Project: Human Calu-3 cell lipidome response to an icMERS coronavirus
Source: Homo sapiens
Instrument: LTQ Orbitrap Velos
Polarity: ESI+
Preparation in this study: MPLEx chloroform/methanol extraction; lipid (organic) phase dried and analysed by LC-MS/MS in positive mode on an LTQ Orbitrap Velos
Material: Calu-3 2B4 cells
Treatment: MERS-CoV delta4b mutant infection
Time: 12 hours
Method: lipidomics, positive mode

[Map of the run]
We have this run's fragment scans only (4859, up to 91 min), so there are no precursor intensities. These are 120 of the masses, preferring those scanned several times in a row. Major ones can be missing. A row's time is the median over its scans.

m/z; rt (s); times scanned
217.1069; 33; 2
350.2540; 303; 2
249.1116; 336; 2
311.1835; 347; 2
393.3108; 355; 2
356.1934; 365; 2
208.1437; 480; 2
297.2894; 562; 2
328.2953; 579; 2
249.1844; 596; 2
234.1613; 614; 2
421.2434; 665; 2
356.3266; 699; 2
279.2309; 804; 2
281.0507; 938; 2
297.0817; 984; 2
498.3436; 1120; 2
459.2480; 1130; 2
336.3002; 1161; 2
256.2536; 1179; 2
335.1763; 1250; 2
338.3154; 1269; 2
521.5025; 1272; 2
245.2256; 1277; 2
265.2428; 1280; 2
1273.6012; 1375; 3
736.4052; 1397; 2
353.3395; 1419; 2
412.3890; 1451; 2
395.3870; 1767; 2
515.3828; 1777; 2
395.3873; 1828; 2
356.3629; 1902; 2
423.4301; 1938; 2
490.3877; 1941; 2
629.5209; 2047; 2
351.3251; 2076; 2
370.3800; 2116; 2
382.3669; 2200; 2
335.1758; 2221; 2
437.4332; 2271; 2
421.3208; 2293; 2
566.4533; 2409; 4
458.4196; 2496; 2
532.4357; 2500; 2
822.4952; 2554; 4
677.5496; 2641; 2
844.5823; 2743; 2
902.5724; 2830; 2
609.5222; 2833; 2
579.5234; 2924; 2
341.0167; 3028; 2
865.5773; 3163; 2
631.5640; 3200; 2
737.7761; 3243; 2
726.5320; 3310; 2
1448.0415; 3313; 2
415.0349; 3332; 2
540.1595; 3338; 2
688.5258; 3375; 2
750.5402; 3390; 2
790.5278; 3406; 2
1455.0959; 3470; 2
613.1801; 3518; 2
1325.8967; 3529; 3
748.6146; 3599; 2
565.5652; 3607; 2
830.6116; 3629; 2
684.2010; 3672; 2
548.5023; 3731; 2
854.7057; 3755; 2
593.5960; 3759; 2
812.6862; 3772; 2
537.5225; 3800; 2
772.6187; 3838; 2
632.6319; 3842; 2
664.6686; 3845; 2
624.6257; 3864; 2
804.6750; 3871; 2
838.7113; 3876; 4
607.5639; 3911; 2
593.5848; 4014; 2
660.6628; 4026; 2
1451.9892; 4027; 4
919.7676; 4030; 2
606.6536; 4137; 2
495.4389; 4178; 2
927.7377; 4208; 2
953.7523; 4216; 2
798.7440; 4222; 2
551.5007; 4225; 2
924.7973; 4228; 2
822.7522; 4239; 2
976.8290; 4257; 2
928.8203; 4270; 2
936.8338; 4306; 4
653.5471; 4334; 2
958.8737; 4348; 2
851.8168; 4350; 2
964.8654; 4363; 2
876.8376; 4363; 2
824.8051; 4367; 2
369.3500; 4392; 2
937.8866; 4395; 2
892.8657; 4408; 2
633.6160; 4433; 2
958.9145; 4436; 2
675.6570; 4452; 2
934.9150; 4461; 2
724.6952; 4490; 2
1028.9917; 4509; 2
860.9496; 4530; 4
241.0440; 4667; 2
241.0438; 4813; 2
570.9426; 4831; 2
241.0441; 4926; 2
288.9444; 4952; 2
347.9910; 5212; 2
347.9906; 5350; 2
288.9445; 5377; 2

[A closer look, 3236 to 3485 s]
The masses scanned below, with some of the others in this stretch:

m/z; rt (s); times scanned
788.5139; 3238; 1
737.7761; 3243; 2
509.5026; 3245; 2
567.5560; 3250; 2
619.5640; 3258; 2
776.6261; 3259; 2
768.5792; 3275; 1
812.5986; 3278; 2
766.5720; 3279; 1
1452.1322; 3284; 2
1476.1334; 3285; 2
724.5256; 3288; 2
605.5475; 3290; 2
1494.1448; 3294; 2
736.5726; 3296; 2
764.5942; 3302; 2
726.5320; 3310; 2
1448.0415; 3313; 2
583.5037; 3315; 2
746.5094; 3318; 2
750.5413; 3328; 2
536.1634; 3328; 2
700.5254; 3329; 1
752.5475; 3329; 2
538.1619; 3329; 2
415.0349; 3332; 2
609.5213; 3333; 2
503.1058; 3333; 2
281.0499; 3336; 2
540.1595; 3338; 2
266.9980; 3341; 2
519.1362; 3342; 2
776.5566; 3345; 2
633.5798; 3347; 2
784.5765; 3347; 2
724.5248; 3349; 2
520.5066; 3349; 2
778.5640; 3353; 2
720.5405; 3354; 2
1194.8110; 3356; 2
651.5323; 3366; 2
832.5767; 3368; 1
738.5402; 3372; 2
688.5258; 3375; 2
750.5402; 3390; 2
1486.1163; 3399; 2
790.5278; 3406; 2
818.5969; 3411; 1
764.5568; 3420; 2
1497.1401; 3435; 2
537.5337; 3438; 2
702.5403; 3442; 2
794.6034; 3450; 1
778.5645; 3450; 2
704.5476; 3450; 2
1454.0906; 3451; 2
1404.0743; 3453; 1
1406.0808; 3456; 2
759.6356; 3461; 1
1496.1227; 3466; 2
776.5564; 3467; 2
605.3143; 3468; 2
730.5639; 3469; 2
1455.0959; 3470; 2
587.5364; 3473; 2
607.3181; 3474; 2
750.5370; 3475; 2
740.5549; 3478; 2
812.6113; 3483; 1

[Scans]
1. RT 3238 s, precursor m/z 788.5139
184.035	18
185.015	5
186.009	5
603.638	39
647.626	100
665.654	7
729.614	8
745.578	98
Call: Tentative composition C43H76NNaO8P+. This scan alone may not settle the call. Much of the strong signal is not assigned to this ion.

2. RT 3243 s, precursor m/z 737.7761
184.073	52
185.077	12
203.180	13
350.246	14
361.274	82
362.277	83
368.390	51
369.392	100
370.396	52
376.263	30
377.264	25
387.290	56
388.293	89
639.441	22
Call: Possibly a dimer of the ion at 369.392. No confident formula. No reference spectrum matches.

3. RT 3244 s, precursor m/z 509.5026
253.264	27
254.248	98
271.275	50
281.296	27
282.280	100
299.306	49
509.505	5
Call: Likely formula C32H64N2O2 ([M+H]+, ion C32H65N2O2+). (p = 0.92). Likely class: Fatty Acyls.
Candidates for C32H64N2O2 [M+H]+, with the chance of each:
N-[2-(tetradecanoylamino)ethyl]hexadecanamide, CCCCCCCCCCCCCCCC(=O)NCCNC(=O)CCCCCCCCCCCCC (50%)
something else (50%)
Peak formulas, by exact mass:
253.264 = C16H33N2+
254.248 = C16H32NO+
271.275 = C16H35N2O+
281.296 = C18H37N2+
282.280 = C18H36NO+
299.306 = C18H39N2O+
509.505 = C32H65N2O2+ precursor

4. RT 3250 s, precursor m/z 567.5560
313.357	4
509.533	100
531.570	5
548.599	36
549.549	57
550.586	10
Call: Likely inorganic or metal-containing ion. This scan alone may not settle the call. (p = 0.75)

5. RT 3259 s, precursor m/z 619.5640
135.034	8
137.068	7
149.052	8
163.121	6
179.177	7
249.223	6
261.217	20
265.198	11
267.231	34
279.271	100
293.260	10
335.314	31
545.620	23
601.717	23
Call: Composition C40H75O4+; not identified further. This scan alone may not settle the call. Much of the strong signal is not assigned to this ion.

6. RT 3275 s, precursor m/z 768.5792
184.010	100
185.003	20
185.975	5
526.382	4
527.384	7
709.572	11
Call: Tentative composition C44H81NO7P+. The selected precursor is its M+2 isotope peak.

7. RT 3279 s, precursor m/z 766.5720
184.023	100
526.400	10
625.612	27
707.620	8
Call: Tentative composition C44H81NO7P+.

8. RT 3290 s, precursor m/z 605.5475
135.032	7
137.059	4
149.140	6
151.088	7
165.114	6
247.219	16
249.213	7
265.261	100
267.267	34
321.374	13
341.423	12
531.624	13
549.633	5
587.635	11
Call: Composition C39H73O4+; not identified further. This scan alone may not settle the call. Much of the strong signal is not assigned to this ion.

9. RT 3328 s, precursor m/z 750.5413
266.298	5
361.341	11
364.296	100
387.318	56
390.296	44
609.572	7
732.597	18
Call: Tentative composition C43H77NO7P+. This scan alone may not settle the call. (p = 0.75).
Peak formulas, by exact mass:
364.296 = C23H40O3+•

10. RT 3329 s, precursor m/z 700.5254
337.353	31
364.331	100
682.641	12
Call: Composition C39H75NO7P+; not identified further. This scan alone may not settle the call.

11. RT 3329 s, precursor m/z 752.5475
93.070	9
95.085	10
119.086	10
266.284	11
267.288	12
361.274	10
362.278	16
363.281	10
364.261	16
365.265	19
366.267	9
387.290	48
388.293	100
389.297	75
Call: Fragments with one fitting formula: 119.086 C9H11+, 95.085 C7H11+, 93.070 C7H9+. No confident formula. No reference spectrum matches.

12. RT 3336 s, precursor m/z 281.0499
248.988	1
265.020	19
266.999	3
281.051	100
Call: Tentative composition C13H14ClN2OS+. (p = 0.59).
Peak formulas, by exact mass:
265.020 = C12H10ClN2OS+ (CH4 lost)
281.051 = C13H14ClN2OS+ precursor

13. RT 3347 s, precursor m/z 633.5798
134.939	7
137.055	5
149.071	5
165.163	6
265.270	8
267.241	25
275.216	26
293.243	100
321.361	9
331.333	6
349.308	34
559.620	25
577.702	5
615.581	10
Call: Tentative composition C41H77O4+. This scan alone may not settle the call. Much of the strong signal is not assigned to this ion.

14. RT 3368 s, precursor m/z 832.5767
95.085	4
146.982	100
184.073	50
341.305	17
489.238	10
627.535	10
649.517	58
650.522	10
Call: Likely formula C46H84NO8P ([M+Na]+, ion C46H84NNaO8P+). (p = 0.73). Likely class: Glycerophospholipids.
Peak formulas, by exact mass:
95.085 = C7H11+
146.982 = C2H5NaO4P+
341.305 = C21H41O3+
489.238 = C25H39NaO6P+

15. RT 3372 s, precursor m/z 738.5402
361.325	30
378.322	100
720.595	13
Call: Composition C42H77NO7P+; not identified further. This scan alone may not settle the call.

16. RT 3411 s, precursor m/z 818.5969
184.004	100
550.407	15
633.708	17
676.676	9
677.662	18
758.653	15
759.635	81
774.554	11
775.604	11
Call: Tentative composition C46H86NNaO7P+. Another ion of the same compound would help confirm this.

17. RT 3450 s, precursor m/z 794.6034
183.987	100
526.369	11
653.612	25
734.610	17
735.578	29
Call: Tentative composition C46H85NO7P+.

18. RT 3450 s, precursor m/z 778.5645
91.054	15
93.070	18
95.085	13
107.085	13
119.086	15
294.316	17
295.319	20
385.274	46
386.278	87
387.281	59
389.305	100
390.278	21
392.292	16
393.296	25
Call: Fragments with one fitting formula: 119.086 C9H11+, 107.085 C8H11+, 95.085 C7H11+, 93.070 C7H9+, 91.054 C7H7+. Often a marker: 91.054 (benzyl or tropylium); isomers are possible. No confident formula. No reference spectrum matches.

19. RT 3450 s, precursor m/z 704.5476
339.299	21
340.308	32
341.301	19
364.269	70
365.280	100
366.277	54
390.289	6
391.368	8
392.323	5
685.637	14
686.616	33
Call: Tentative composition C39H77NO7P+. The selected precursor is its M+2 isotope peak.

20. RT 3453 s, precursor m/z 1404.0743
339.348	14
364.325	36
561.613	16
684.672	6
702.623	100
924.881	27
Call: Tentative composition C78H153N2O14P2+. Another ion of the same compound would help confirm this. Much of the strong signal is not assigned to this ion.

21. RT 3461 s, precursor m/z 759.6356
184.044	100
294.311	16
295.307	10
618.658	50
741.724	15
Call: Tentatively the lipid SM 38:1;O2 (C43H87N2O6P, [M+H]+). (p = 0.69)

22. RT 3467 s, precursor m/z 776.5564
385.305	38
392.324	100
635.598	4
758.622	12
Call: Composition C45H79NO7P+; not identified further. This scan alone may not settle the call. Much of the strong signal is not assigned to this ion.

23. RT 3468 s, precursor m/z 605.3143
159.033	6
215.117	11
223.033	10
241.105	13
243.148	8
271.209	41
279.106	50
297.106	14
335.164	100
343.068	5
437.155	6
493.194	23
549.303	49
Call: Composition C33H51O6P2+; not identified further. This scan alone may not settle the call.

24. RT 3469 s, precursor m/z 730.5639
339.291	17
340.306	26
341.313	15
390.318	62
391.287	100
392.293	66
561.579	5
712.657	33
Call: Tentatively the lipid PE O-36:3 (C41H78NO7P, [M+H]+). The selected precursor is its M+2 isotope peak. (p = 0.64)

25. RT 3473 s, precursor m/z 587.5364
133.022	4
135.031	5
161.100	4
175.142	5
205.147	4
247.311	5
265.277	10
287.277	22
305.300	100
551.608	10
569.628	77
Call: Tentative composition C39H71O3+. This scan alone may not settle the call. Much of the strong signal is not assigned to this ion.

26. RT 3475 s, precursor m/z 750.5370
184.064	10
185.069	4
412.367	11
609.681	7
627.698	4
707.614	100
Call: Composition C41H78NNaO7P+; not identified further. Another ion of the same compound would help confirm this. Much of the strong signal is not assigned to this ion.

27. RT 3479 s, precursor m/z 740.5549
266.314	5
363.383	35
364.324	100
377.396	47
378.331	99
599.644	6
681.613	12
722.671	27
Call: Composition C42H79NO7P+; not identified further. This scan alone may not settle the call.

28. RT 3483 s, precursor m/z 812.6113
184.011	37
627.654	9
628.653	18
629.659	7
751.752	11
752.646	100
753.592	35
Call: Tentative composition C46H87NO8P+. This scan alone may not settle the call.

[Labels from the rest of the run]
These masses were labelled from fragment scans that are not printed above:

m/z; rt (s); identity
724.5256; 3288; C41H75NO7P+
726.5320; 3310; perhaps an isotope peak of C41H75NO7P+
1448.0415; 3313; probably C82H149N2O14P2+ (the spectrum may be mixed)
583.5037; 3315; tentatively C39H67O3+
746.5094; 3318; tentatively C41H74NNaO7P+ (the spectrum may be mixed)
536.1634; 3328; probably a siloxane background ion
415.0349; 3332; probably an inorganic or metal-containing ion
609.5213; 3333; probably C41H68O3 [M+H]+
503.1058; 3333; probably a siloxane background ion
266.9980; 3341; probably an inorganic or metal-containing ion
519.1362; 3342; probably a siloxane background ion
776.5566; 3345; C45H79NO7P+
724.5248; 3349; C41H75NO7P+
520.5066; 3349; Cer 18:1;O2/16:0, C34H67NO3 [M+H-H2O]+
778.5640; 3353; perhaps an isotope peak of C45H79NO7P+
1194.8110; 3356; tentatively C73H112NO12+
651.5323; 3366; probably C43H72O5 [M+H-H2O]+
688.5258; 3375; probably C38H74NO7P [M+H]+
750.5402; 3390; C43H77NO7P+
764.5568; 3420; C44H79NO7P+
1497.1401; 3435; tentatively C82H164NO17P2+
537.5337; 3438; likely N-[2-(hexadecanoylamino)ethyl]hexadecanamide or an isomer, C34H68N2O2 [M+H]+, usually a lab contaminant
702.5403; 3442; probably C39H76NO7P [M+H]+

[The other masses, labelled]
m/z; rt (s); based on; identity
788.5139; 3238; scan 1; tentatively C43H76NNaO8P+ (the spectrum may be mixed)
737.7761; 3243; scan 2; not assigned
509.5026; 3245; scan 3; probably C32H64N2O2 [M+H]+
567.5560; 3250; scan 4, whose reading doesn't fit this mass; not assigned
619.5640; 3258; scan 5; probably C40H75O4+ (the spectrum may be mixed)
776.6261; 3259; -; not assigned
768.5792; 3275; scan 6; perhaps an isotope peak of C44H81NO7P+
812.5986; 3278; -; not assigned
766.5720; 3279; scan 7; tentatively C44H81NO7P+
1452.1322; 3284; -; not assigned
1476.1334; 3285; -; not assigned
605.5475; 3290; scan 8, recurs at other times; probably C39H73O4+ (the spectrum may be mixed) (perhaps background, or a peak's tail)
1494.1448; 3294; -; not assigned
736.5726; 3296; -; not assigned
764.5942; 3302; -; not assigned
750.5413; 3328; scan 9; tentatively C43H77NO7P+
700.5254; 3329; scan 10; probably C39H75NO7P+
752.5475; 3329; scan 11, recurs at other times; not assigned (perhaps background, or a peak's tail)
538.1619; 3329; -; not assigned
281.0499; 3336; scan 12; tentatively C13H14ClN2OS+
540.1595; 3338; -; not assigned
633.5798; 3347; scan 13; tentatively C41H77O4+ (the spectrum may be mixed)
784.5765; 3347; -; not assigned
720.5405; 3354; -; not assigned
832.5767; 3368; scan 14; probably C46H84NO8P [M+Na]+
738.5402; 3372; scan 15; probably C42H77NO7P+
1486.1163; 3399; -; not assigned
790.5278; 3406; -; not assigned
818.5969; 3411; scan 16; tentatively C46H86NNaO7P+
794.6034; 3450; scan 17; tentatively C46H85NO7P+
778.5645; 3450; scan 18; not assigned
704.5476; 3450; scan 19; perhaps an isotope peak of C39H77NO7P+
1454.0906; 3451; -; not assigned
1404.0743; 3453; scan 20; tentatively C78H153N2O14P2+ (the spectrum may be mixed)
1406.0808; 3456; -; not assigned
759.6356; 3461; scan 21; tentatively SM 38:1;O2, C43H87N2O6P [M+H]+
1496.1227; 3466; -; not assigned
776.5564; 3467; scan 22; probably C45H79NO7P+ (the spectrum may be mixed)
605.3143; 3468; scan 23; probably C33H51O6P2+
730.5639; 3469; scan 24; perhaps an isotope peak of C41H79NO7P+
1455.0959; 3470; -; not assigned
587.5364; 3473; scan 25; tentatively C39H71O3+ (the spectrum may be mixed)
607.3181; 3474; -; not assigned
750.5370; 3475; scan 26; probably C41H78NNaO7P+ (the spectrum may be mixed)
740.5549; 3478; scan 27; probably C42H79NO7P+
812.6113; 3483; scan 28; tentatively C46H87NO8P+